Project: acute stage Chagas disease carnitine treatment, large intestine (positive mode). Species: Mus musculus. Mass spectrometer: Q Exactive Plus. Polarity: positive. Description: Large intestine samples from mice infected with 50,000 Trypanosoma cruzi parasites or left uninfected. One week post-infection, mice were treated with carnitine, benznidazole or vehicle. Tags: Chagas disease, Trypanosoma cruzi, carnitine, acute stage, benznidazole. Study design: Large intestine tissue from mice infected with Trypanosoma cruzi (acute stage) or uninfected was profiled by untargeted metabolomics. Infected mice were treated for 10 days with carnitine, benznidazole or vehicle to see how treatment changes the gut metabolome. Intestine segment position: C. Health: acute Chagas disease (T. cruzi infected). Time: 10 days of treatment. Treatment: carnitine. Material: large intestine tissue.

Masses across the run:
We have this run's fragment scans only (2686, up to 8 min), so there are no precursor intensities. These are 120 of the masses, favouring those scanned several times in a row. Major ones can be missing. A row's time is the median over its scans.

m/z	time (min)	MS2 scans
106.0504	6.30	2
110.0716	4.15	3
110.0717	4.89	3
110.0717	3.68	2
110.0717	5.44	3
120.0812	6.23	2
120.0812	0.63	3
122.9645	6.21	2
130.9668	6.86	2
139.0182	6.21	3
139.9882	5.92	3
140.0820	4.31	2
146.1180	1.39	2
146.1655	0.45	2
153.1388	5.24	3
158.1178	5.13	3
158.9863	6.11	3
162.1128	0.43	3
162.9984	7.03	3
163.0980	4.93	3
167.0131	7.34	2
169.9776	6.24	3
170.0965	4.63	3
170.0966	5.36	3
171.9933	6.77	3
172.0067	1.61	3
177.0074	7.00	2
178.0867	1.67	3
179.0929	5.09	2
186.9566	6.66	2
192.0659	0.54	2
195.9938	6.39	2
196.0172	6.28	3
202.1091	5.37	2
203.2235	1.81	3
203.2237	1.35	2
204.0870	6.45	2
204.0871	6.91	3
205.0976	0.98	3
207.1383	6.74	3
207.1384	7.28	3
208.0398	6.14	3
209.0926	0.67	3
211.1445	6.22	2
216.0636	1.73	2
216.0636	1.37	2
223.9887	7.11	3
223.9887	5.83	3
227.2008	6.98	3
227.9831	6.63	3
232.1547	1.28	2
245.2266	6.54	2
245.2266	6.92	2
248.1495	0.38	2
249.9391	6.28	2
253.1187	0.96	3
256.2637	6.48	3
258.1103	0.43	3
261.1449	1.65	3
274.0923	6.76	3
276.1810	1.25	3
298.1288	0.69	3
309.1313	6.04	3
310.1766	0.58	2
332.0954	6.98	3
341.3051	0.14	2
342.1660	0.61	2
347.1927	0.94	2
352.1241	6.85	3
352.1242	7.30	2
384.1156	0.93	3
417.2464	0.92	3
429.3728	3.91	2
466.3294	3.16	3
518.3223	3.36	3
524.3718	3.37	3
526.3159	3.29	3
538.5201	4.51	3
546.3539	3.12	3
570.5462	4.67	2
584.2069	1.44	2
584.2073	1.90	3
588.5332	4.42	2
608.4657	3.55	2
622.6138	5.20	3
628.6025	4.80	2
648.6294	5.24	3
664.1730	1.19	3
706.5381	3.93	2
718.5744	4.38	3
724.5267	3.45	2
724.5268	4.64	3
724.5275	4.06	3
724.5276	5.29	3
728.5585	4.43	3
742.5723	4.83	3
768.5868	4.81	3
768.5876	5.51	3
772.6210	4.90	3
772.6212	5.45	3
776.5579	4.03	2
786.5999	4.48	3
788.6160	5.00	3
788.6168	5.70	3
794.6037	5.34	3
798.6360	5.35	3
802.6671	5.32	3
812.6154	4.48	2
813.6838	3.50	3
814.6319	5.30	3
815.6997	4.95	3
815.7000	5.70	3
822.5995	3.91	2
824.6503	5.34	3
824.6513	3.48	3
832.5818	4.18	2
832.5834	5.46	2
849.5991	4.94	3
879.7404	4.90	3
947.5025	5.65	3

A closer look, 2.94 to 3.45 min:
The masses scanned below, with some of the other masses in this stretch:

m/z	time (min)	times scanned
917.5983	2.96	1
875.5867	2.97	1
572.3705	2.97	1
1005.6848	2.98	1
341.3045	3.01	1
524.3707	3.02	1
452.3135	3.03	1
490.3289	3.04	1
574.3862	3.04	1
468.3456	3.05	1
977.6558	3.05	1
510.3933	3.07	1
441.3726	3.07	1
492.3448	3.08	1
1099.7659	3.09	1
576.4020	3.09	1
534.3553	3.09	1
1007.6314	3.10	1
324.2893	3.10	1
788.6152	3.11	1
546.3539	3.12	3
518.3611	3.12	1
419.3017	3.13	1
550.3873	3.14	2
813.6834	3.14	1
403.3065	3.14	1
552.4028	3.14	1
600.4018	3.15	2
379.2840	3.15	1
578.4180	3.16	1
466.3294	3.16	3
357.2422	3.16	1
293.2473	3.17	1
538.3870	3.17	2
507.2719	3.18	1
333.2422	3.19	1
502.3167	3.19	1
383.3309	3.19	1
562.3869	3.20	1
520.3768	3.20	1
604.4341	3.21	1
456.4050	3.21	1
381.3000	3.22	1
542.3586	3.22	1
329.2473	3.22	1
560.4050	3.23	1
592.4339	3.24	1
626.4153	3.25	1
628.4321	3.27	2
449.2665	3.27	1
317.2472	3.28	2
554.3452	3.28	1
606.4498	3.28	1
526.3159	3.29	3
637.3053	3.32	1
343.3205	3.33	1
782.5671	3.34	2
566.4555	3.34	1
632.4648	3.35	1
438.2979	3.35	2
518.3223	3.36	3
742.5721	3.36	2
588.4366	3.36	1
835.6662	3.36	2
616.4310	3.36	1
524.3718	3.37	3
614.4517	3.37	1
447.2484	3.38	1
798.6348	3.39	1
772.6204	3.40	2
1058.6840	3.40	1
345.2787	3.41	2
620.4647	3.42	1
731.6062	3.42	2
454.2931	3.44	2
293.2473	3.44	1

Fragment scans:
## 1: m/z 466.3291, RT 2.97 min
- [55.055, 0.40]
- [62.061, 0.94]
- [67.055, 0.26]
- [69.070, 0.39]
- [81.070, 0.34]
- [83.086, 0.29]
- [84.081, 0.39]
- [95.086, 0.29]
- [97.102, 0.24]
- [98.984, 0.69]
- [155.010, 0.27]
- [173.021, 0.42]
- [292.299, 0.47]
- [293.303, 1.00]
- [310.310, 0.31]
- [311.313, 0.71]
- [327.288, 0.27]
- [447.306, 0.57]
Ion formula probably C23H49NO6P+.
Assigned peaks:
  310.310 C20H40NO+
  292.299 C20H38N+
  173.021 C3H10O6P+
  155.010 C3H8O5P+
  98.984 H4O4P+
  97.102 C7H13+
  95.086 C7H11+
  84.081 C5H10N+
  83.086 C6H11+
  81.070 C6H9+
  69.070 C5H9+
  67.055 C5H7+
  62.061 C2H8NO+
  55.055 C4H7+

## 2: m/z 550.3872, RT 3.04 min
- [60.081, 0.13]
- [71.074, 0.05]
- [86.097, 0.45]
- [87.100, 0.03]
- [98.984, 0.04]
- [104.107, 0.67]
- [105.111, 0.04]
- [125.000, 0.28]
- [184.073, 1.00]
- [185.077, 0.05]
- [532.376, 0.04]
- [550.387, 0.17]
LPC 20:1, C28H56NO7P, [M+H]+; lysophosphatidylcholine by its class-specific fragments. The chain is known only by its carbons and double bonds.
Assigned peaks:
  550.387 precursor
  532.376 C28H55NO6P+ (H2O lost)
  184.073 C5H15NO4P+
  125.000 C2H6O4P+
  104.107 C5H14NO+
  86.097 C5H12N+
  60.081 C3H10N+

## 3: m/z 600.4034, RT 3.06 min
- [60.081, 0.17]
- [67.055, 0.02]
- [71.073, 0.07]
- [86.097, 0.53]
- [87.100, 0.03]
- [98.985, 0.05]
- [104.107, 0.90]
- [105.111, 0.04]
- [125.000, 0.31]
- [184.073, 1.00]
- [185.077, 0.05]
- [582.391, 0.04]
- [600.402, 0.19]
Fragments are those of a lysophosphatidylcholine. Mass fits LPC 24:4, C32H58NO7P, as [M+H]+.
Assigned peaks:
  600.402 precursor
  582.391 C32H57NO6P+ (H2O lost)
  184.073 C5H15NO4P+
  125.000 C2H6O4P+
  104.107 C5H14NO+
  98.985 H4O4P+
  86.097 C5H12N+
  60.081 C3H10N+

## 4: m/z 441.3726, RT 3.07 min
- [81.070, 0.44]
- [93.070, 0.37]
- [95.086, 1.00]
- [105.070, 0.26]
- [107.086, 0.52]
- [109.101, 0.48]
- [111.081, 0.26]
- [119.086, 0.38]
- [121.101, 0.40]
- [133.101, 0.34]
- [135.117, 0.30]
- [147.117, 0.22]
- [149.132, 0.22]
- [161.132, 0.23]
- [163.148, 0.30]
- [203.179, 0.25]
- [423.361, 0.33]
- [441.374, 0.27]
C30H49O2+; most likely C30H48O2 as [M+H]+. No structure assigned. Likely class: Prenol lipids.
Assigned peaks:
  441.374 precursor
  423.361 C30H47O+ (H2O lost)
  203.179 C15H23+
  163.148 C12H19+
  161.132 C12H17+
  149.132 C11H17+
  147.117 C11H15+
  135.117 C10H15+
  133.101 C10H13+
  121.101 C9H13+
  119.086 C9H11+
  111.081 C7H11O+
  109.101 C8H13+
  107.086 C8H11+
  105.070 C8H9+
  95.086 C7H11+
  93.070 C7H9+
  81.070 C6H9+
Possible structures for C30H48O2 [M+H]+ (probability):
  allobetulone, CC1(C)CCC23CCC4(C)C(CCC5C6(C)CCC(=O)C(C)(C)C6CCC54C)C2C1OC3: 8%
  Canophyllal, CC1C(=O)CCC2C1(C)CCC1C2(C)CCC2(C)C3CC(C)(C)CCC3(C=O)CCC12C: 6%
  something else: 86%

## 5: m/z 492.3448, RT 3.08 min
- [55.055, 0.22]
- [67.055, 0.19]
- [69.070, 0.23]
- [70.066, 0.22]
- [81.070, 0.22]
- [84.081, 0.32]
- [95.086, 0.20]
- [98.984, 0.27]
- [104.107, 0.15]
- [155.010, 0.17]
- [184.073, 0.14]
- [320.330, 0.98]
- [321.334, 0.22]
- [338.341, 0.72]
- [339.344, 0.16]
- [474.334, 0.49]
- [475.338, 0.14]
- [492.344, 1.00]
[M+H]+ of LPE O-20:2, C25H50NO6P.
Assigned peaks:
  492.344 precursor
  474.334 C25H49NO5P+ (H2O lost)
  338.341 C22H44NO+
  320.330 C22H42N+
  184.073 C5H15NO4P+
  155.010 C3H8O5P+
  104.107 C5H14NO+
  98.984 H4O4P+
  95.086 C7H11+
  84.081 C5H10N+
  81.070 C6H9+
  70.066 C4H8N+
  69.070 C5H9+
  67.055 C5H7+
  55.055 C4H7+

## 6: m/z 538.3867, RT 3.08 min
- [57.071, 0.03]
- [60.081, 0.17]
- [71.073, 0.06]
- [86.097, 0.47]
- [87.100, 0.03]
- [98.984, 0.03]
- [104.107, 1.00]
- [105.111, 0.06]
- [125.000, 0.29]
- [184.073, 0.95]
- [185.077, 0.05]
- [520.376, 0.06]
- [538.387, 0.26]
Fragments are those of a lysophosphatidylcholine. Mass fits LPC 19:0, C27H56NO7P, as [M+H]+.
Assigned peaks:
  538.387 precursor
  520.376 C27H55NO6P+ (H2O lost)
  184.073 C5H15NO4P+
  125.000 C2H6O4P+
  104.107 C5H14NO+
  86.097 C5H12N+
  60.081 C3H10N+

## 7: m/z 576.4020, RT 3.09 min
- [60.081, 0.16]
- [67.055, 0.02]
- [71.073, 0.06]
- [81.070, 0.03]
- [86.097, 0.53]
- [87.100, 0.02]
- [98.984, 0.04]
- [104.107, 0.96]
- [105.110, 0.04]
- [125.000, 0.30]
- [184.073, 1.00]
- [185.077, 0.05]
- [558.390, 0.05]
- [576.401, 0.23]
Lipid: LPC 22:2 (C30H58NO7P, [M+H]+).
Assigned peaks:
  576.401 precursor
  558.390 C30H57NO6P+ (H2O lost)
  184.073 C5H15NO4P+
  125.000 C2H6O4P+
  104.107 C5H14NO+
  86.097 C5H12N+
  60.081 C3H10N+

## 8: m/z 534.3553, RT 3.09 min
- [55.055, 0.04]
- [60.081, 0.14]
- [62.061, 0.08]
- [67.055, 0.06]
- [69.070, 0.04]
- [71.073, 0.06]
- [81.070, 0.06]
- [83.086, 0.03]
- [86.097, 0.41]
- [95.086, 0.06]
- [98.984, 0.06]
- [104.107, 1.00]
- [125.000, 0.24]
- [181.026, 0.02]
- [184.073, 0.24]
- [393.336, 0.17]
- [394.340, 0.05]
The ion is C27H53NO7P+. Likely class: Glycerophospholipids.
Assigned peaks:
  393.336 C25H45O3+
  184.073 C5H15NO4P+
  125.000 C2H6O4P+
  104.107 C5H14NO+
  98.984 H4O4P+
  95.086 C7H11+
  86.097 C5H12N+
  81.070 C6H9+
  69.070 C5H9+
  67.055 C5H7+
  62.061 C2H8NO+
  60.081 C3H10N+

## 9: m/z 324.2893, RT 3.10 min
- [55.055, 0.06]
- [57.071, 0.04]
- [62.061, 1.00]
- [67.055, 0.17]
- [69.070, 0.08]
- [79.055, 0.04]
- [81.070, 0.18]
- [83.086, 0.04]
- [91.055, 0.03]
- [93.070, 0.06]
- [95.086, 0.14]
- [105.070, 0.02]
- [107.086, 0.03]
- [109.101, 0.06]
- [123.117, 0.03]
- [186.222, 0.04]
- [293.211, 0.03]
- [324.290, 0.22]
[M+H]+ of NAE 18:2, C20H37NO2.
Assigned peaks:
  324.290 precursor
  186.222 C12H28N+
  109.101 C8H13+
  95.086 C7H11+
  93.070 C7H9+
  81.070 C6H9+
  79.055 C6H7+
  69.070 C5H9+
  67.055 C5H7+
  62.061 C2H8NO+
  55.055 C4H7+

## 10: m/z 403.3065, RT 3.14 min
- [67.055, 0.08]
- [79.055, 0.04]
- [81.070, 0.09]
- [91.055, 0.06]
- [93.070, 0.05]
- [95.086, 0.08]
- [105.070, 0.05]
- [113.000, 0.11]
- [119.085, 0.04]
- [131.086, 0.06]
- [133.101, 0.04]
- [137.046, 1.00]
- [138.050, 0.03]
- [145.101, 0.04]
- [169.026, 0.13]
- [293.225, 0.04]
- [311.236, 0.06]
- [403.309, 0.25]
Fragments with one fitting formula: 131.086 C10H11+, 95.086 C7H11+, 93.070 C7H9+, 91.055 C7H7+, 81.070 C6H9+, 67.055 C5H7+. Ranked ion formulas (unconfirmed): C23H47OS2+, score 0.37.

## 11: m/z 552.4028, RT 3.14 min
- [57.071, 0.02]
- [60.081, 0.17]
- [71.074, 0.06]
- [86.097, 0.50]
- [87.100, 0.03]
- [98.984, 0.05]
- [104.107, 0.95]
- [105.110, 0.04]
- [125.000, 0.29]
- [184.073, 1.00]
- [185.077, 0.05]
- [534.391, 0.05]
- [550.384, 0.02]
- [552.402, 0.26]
[M+H]+ of LPC 20:0, C28H58NO7P (rule-based lipid annotation).
Assigned peaks:
  552.402 precursor
  534.391 C28H57NO6P+ (H2O lost)
  184.073 C5H15NO4P+
  125.000 C2H6O4P+
  104.107 C5H14NO+
  98.984 H4O4P+
  86.097 C5H12N+
  60.081 C3H10N+

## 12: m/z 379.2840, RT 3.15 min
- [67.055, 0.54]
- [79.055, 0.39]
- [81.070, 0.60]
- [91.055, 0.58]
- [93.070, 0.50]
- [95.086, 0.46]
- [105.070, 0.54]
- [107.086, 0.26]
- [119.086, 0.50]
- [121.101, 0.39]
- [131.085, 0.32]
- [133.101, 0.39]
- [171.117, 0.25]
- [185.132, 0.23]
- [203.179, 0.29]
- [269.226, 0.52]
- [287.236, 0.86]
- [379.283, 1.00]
The ion is C23H39O4+. Likely class: Glycerolipids.
Assigned peaks:
  379.283 precursor
  287.236 C20H31O+ (C3H8O3 lost)
  269.226 C20H29+
  203.179 C15H23+
  185.132 C14H17+
  171.117 C13H15+
  133.101 C10H13+
  131.085 C10H11+
  121.101 C9H13+
  119.086 C9H11+
  107.086 C8H11+
  105.070 C8H9+
  95.086 C7H11+
  93.070 C7H9+
  91.055 C7H7+
  81.070 C6H9+
  79.055 C6H7+
  67.055 C5H7+

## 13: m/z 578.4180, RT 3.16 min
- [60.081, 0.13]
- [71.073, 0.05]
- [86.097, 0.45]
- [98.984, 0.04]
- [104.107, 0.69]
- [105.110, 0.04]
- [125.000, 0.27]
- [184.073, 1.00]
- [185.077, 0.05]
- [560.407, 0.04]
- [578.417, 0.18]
Fragments are those of a lysophosphatidylcholine. Mass fits LPC 22:1, C30H60NO7P, as [M+H]+.
Assigned peaks:
  578.417 precursor
  184.073 C5H15NO4P+
  125.000 C2H6O4P+
  104.107 C5H14NO+
  86.097 C5H12N+
  60.081 C3H10N+

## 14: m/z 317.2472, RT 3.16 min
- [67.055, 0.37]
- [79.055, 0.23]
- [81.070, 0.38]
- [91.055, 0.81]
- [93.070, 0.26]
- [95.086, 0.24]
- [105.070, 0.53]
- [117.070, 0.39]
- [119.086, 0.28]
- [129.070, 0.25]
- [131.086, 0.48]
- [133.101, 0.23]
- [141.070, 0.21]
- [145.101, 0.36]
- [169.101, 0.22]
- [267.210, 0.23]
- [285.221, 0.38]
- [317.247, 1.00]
The ion is C21H33O2+.
Assigned peaks:
  317.247 precursor
  285.221 C20H29O+ (CH4O lost)
  267.210 C20H27+
  169.101 C13H13+
  145.101 C11H13+
  141.070 C11H9+
  133.101 C10H13+
  131.086 C10H11+
  129.070 C10H9+
  119.086 C9H11+
  117.070 C9H9+
  105.070 C8H9+
  95.086 C7H11+
  93.070 C7H9+
  91.055 C7H7+
  81.070 C6H9+
  79.055 C6H7+
  67.055 C5H7+

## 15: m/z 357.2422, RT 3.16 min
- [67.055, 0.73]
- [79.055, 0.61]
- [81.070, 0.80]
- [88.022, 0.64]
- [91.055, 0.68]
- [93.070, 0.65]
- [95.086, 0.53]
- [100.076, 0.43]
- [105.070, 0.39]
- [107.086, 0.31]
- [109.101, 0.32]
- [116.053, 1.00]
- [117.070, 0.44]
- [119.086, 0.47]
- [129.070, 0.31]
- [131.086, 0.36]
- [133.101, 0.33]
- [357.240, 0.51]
Ion formula probably C21H34NaO3+. Another ion of the same compound would help confirm this.
Assigned peaks:
  357.240 precursor
  133.101 C10H13+
  131.086 C10H11+
  129.070 C10H9+
  119.086 C9H11+
  117.070 C9H9+
  109.101 C8H13+
  107.086 C8H11+
  105.070 C8H9+
  95.086 C7H11+
  93.070 C7H9+
  91.055 C7H7+
  81.070 C6H9+
  79.055 C6H7+
  67.055 C5H7+

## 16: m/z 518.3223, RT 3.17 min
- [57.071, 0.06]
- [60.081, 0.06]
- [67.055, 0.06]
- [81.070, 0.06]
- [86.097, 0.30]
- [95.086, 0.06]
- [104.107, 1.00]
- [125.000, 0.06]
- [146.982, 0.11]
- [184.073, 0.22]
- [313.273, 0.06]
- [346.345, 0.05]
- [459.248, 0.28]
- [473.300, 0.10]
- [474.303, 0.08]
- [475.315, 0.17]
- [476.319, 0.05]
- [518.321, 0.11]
C24H50NO7P, [M+Na]+: LPC 16:0 or an isomer (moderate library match). (lysophosphatidylcholine).
Assigned peaks:
  518.321 precursor
  459.248 C21H41NaO7P+ (C3H9N lost)
  146.982 C2H5NaO4P+
  104.107 C5H14NO+
  95.086 C7H11+
  86.097 C5H12N+
  81.070 C6H9+
  67.055 C5H7+
  60.081 C3H10N+
  57.071 C4H9+

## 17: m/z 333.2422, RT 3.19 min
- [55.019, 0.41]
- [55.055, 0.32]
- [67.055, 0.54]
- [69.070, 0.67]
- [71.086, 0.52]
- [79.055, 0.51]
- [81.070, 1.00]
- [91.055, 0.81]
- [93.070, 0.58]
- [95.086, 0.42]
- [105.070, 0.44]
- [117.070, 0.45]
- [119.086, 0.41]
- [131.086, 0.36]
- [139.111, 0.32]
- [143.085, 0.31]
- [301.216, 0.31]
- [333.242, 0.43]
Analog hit: FA 20:4;O | [M+H-H2O]+ | delta +30.0106 | +CH2O. Ion formula C21H33O3+. The scaffold is a hypothesis.
Assigned peaks:
  333.242 precursor
  143.085 C11H11+
  139.111 C9H15O+
  131.086 C10H11+
  119.086 C9H11+
  117.070 C9H9+
  105.070 C8H9+
  95.086 C7H11+
  93.070 C7H9+
  91.055 C7H7+
  81.070 C6H9+
  79.055 C6H7+
  71.086 C5H11+
  69.070 C5H9+
  67.055 C5H7+
  55.055 C4H7+

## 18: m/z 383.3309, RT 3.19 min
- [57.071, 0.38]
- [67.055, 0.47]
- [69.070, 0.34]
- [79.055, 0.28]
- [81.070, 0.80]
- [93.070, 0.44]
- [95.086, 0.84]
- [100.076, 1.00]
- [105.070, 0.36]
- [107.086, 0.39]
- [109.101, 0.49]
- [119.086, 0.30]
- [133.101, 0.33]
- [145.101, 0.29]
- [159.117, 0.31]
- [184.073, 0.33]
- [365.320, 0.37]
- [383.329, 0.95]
Precursor loses H2O to 365.320. Fragments with one fitting formula: 159.117 C12H15+, 145.101 C11H13+, 133.101 C10H13+, 119.086 C9H11+, 109.101 C8H13+, 107.086 C8H11+, 105.070 C8H9+, 100.076 C5H10NO+, 95.086 C7H11+, 93.070 C7H9+, 81.070 C6H9+, 79.055 C6H7+, 69.070 C5H9+, 67.055 C5H7+, 57.071 C4H9+.

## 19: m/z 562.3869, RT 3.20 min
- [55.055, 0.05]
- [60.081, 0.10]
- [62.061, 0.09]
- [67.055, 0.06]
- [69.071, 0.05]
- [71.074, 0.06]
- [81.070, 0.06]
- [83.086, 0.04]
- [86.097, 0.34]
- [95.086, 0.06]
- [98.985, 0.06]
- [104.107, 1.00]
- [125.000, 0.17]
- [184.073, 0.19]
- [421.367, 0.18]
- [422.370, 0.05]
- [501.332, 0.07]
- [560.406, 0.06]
The ion is C29H57NO7P+. Likely class: Glycerophospholipids.
Assigned peaks:
  421.367 C27H49O3+
  184.073 C5H15NO4P+
  125.000 C2H6O4P+
  104.107 C5H14NO+
  98.985 H4O4P+
  95.086 C7H11+
  86.097 C5H12N+
  81.070 C6H9+
  69.071 C5H9+
  67.055 C5H7+
  62.061 C2H8NO+
  60.081 C3H10N+
  55.055 C4H7+

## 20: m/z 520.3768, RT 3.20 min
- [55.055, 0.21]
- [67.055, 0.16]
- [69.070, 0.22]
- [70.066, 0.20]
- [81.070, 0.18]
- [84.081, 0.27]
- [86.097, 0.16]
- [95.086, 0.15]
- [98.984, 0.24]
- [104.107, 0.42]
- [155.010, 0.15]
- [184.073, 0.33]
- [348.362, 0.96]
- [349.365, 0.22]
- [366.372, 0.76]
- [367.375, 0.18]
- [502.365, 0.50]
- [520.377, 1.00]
C27H55NO6P+; most likely C27H54NO6P as [M+H]+. No structure assigned. Likely class: Glycerophospholipids.
Assigned peaks:
  520.377 precursor
  502.365 C27H53NO5P+ (H2O lost)
  366.372 C24H48NO+
  348.362 C24H46N+
  184.073 C5H15NO4P+
  155.010 C3H8O5P+
  104.107 C5H14NO+
  98.984 H4O4P+
  95.086 C7H11+
  86.097 C5H12N+
  84.081 C5H10N+
  81.070 C6H9+
  70.066 C4H8N+
  69.070 C5H9+
  67.055 C5H7+
  55.055 C4H7+

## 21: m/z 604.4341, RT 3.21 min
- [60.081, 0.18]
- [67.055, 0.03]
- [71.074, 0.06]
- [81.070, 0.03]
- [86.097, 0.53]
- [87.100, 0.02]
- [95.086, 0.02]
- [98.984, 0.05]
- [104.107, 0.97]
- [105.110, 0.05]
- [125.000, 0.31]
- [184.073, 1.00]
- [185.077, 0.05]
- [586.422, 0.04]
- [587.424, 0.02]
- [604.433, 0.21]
lysophosphatidylcholine; LPC 24:2; C32H62NO7P; [M+H]+.
Assigned peaks:
  604.433 precursor
  586.422 C32H61NO6P+ (H2O lost)
  184.073 C5H15NO4P+
  125.000 C2H6O4P+
  104.107 C5H14NO+
  98.984 H4O4P+
  86.097 C5H12N+
  60.081 C3H10N+

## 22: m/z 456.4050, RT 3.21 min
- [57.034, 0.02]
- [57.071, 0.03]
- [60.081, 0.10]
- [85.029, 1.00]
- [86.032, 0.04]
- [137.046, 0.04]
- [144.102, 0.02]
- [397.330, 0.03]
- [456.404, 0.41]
Lipid: CAR 20:0 (C27H53NO4, [M+H]+).
Assigned peaks:
  456.404 precursor
  85.029 C4H5O2+
  60.081 C3H10N+

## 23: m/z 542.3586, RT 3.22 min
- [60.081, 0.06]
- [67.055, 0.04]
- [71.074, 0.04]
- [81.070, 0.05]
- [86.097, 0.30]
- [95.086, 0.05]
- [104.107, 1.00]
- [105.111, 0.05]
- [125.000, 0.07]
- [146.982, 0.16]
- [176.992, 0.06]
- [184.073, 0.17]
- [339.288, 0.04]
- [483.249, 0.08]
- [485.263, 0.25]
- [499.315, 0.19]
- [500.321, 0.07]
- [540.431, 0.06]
Elutes with scan 20, and the two masses fit one molecule, C27H54NO6P, as [M+H]+ there and [M+Na]+ here. So this ion is probably C27H54NNaO6P+.
Assigned peaks:
  499.315 C25H49NaO6P+ (C2H5N lost)
  176.992 C3H7NaO5P+
  146.982 C2H5NaO4P+
  104.107 C5H14NO+
  95.086 C7H11+
  86.097 C5H12N+
  81.070 C6H9+
  60.081 C3H10N+

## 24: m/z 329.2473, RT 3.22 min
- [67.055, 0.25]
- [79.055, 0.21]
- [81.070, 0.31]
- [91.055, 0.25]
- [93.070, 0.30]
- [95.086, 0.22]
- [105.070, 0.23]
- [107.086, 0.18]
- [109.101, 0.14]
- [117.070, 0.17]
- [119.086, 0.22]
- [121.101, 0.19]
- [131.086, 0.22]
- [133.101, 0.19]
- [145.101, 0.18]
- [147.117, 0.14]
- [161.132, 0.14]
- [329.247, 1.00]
The ion is C22H33O2+. Likely class: Fatty Acyls.
Assigned peaks:
  329.247 precursor
  161.132 C12H17+
  147.117 C11H15+
  145.101 C11H13+
  133.101 C10H13+
  131.086 C10H11+
  121.101 C9H13+
  119.086 C9H11+
  117.070 C9H9+
  109.101 C8H13+
  107.086 C8H11+
  105.070 C8H9+
  95.086 C7H11+
  93.070 C7H9+
  91.055 C7H7+
  81.070 C6H9+
  79.055 C6H7+
  67.055 C5H7+

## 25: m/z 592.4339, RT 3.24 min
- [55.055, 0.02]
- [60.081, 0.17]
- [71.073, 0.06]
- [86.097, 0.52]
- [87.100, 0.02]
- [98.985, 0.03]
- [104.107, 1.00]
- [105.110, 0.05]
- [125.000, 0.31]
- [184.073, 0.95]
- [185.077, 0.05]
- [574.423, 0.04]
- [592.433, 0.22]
Level 3: LPC 23:1 | C31H62NO7P | [M+H]+.
Assigned peaks:
  592.433 precursor
  574.423 C31H61NO6P+ (H2O lost)
  184.073 C5H15NO4P+
  125.000 C2H6O4P+
  104.107 C5H14NO+
  86.097 C5H12N+
  60.081 C3H10N+

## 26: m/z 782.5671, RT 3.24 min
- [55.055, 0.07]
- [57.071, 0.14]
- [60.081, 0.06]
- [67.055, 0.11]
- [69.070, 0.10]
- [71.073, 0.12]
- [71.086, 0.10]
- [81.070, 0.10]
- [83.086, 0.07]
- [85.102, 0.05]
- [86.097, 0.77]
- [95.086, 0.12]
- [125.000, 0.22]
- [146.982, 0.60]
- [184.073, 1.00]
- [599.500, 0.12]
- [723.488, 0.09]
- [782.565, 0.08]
The ion is C42H82NNaO8P+.
Assigned peaks:
  782.565 precursor
  599.500 C37H68NaO4+
  146.982 C2H5NaO4P+
  95.086 C7H11+
  86.097 C5H12N+
  85.102 C6H13+
  83.086 C6H11+
  81.070 C6H9+
  71.086 C5H11+
  69.070 C5H9+
  67.055 C5H7+
  60.081 C3H10N+
  57.071 C4H9+
  55.055 C4H7+

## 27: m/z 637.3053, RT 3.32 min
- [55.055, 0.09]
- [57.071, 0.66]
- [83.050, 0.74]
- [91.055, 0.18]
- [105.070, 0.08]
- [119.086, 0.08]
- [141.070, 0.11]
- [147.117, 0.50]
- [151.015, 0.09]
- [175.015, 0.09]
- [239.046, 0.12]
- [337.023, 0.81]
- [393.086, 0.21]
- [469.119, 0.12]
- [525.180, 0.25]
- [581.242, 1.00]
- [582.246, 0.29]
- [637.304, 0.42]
Ion formula probably C33H51O8P2+.
Assigned peaks:
  637.304 precursor
  581.242 C29H43O8P2+ (C4H8 lost)
  525.180 C25H35O8P2+
  469.119 C21H27O8P2+
  393.086 C15H23O8P2+
  337.023 C11H15O8P2+
  175.015 C6H8O4P+
  151.015 C4H8O4P+
  147.117 C11H15+
  141.070 C11H9+
  119.086 C9H11+
  105.070 C8H9+
  91.055 C7H7+
  83.050 C5H7O+
  57.071 C4H9+
  55.055 C4H7+
Possible structures for C33H50O8P2 [M+H]+ (probability):
  CC(C)(C)c1ccc(OP2(=O)OCC3(CO2)COP(=O)(Oc2ccc(C(C)(C)C)cc2C(C)(C)C)OC3)c(C(C)(C)C)c1: 49%
  something else: 51%

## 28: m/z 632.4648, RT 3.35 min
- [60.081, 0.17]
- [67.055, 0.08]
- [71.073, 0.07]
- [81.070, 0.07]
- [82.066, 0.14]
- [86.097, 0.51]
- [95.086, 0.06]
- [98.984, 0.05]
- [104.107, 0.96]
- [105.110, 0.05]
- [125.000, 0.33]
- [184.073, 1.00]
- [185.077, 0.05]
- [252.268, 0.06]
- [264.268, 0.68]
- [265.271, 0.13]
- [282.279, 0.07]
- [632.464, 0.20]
A weak lead: LPC 26:2, C34H66NO7P, [M+H]+.
Assigned peaks:
  632.464 precursor
  282.279 C18H36NO+
  264.268 C18H34N+
  252.268 C17H34N+
  184.073 C5H15NO4P+
  125.000 C2H6O4P+
  104.107 C5H14NO+
  98.984 H4O4P+
  95.086 C7H11+
  86.097 C5H12N+
  82.066 C5H8N+
  81.070 C6H9+
  67.055 C5H7+
  60.081 C3H10N+

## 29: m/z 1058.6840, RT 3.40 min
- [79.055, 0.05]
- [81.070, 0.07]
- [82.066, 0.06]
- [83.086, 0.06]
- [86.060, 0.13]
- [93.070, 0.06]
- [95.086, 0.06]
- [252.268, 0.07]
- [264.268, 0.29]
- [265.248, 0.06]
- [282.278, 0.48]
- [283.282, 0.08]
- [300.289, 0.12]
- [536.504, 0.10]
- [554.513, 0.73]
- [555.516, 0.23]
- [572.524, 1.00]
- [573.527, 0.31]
Fragments with one fitting formula: 95.086 C7H11+, 93.070 C7H9+, 86.060 C4H8NO+, 83.086 C6H11+, 82.066 C5H8N+, 81.070 C6H9+.

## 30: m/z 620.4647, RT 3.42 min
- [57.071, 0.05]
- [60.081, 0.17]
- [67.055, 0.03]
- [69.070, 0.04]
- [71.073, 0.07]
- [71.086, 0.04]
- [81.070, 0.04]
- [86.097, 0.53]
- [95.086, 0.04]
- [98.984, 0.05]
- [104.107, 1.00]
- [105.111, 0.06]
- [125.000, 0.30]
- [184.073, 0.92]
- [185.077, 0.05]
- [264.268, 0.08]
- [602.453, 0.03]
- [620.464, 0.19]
C33H67NO7P+; most likely C33H66NO7P as [M+H]+. No structure assigned. Likely class: Glycerophospholipids.
Assigned peaks:
  620.464 precursor
  264.268 C18H34N+
  184.073 C5H15NO4P+
  125.000 C2H6O4P+
  104.107 C5H14NO+
  98.984 H4O4P+
  86.097 C5H12N+
  60.081 C3H10N+
  57.071 C4H9+

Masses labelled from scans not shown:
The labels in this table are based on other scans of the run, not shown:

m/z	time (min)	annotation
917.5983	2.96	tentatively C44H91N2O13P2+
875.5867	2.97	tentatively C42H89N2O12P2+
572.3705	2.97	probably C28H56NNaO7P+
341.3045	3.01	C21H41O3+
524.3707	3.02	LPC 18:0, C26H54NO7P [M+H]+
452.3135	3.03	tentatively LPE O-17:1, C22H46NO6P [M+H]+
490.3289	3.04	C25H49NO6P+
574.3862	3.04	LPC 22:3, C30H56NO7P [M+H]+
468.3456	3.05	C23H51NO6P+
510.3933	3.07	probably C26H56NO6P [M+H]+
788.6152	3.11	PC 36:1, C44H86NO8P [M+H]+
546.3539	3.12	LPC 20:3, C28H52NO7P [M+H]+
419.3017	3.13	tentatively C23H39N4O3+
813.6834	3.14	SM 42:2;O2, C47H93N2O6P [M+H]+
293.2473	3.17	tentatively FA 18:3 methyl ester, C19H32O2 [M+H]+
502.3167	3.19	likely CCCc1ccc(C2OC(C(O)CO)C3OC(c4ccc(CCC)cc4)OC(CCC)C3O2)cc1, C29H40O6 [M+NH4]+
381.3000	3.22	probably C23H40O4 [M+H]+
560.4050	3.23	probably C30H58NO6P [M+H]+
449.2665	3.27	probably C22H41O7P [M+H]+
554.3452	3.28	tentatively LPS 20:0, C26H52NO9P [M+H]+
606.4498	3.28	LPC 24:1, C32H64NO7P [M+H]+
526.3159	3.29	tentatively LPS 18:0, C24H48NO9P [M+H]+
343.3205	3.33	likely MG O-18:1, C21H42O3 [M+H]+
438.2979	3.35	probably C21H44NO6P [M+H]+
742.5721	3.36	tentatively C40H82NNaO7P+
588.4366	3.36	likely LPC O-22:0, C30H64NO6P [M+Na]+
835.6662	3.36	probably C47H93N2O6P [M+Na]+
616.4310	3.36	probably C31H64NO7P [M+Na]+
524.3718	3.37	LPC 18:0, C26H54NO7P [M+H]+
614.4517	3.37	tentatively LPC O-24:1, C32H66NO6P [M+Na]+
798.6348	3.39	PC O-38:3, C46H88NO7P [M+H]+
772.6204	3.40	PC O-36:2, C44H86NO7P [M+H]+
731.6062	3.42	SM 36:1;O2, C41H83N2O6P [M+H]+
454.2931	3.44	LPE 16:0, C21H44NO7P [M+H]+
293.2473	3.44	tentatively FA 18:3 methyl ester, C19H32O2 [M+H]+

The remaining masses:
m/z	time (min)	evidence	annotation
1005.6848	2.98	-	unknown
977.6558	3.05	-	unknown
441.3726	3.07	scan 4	probably C30H48O2 [M+H]+
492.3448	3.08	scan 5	LPE O-20:2, C25H50NO6P [M+H]+
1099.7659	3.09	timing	probably [2M+H]+ of the molecule that gives 550.3873 (LPC 20:1)
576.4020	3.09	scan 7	LPC 22:2, C30H58NO7P [M+H]+
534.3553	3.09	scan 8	C27H53NO7P+
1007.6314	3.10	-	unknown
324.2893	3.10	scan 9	NAE 18:2, C20H37NO2 [M+H]+
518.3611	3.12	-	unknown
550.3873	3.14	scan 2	LPC 20:1, C28H56NO7P [M+H]+
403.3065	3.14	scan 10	unknown
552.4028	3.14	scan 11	LPC 20:0, C28H58NO7P [M+H]+
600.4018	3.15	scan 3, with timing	LPC 24:4, C32H58NO7P [M+H]+, though it may just be [M+Na]+ of the molecule that gives 578.4180 (LPC 22:1)
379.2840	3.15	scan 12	C23H39O4+
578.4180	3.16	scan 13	LPC 22:1, C30H60NO7P [M+H]+
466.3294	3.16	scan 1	tentatively C23H49NO6P+
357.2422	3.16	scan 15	tentatively C21H34NaO3+
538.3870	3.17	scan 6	LPC 19:0, C27H56NO7P [M+H]+
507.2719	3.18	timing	probably [M+Na]+ of the molecule that gives 502.3167 (C29H40O6)
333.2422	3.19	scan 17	C21H33O3+
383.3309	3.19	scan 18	unknown
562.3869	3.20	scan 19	C29H57NO7P+
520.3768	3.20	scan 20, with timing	probably [M+H]+ of the molecule that gives 542.3586 (C27H54NO6P)
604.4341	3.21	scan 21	LPC 24:2, C32H62NO7P [M+H]+
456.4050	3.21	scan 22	CAR 20:0, C27H53NO4 [M+H]+
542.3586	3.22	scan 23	probably C27H54NO6P [M+Na]+
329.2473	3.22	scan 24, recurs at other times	C22H33O2+ (perhaps background, or a peak's tail)
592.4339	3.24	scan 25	LPC 23:1, C31H62NO7P [M+H]+
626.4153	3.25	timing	probably [M+Na]+ of the molecule that gives 604.4341 (LPC 24:2)
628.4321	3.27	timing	probably [M+Na]+ of the molecule that gives 606.4498 (LPC 24:1)
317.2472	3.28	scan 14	C21H33O2+
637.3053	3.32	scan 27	tentatively C33H51O8P2+
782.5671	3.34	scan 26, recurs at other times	C42H82NNaO8P+ (perhaps background, or a peak's tail)
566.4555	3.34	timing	probably [M+H]+ of the molecule that gives 588.4366 (likely LPC O-22:0)
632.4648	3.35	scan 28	tentatively LPC 26:2, C34H66NO7P [M+H]+
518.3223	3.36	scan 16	tentatively LPC 16:0 or an isomer, C24H50NO7P [M+Na]+
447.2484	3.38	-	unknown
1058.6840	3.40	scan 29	unknown
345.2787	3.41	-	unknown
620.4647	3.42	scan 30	probably C33H66NO7P [M+H]+

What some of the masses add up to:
- At 3.14 min, 2 masses probably come from one molecule, LPC 20:1 (C28H56NO7P): 550.3873 [M+H]+ and 1099.7659 [2M+H]+.
- At 3.19 min, 2 masses probably come from one molecule, likely CCCc1ccc(C2OC(C(O)CO)C3OC(c4ccc(CCC)cc4)OC(CCC)C3O2)cc1 (C29H40O6): 502.3167 [M+NH4]+ and 507.2719 [M+Na]+.
- At 3.21 min, 2 masses probably come from one molecule, LPC 24:2 (C32H62NO7P): 604.4341 [M+H]+ and 626.4153 [M+Na]+.
- At 3.22 min, 2 masses probably come from one molecule, C27H54NO6P: 542.3586 [M+Na]+ and 520.3768 [M+H]+.
- At 3.28 min, 2 masses probably come from one molecule, LPC 24:1 (C32H64NO7P): 606.4498 [M+H]+ and 628.4321 [M+Na]+.
- At 3.36 min, 2 masses probably come from one molecule, likely LPC O-22:0 (C30H64NO6P): 588.4366 [M+Na]+ and 566.4555 [M+H]+.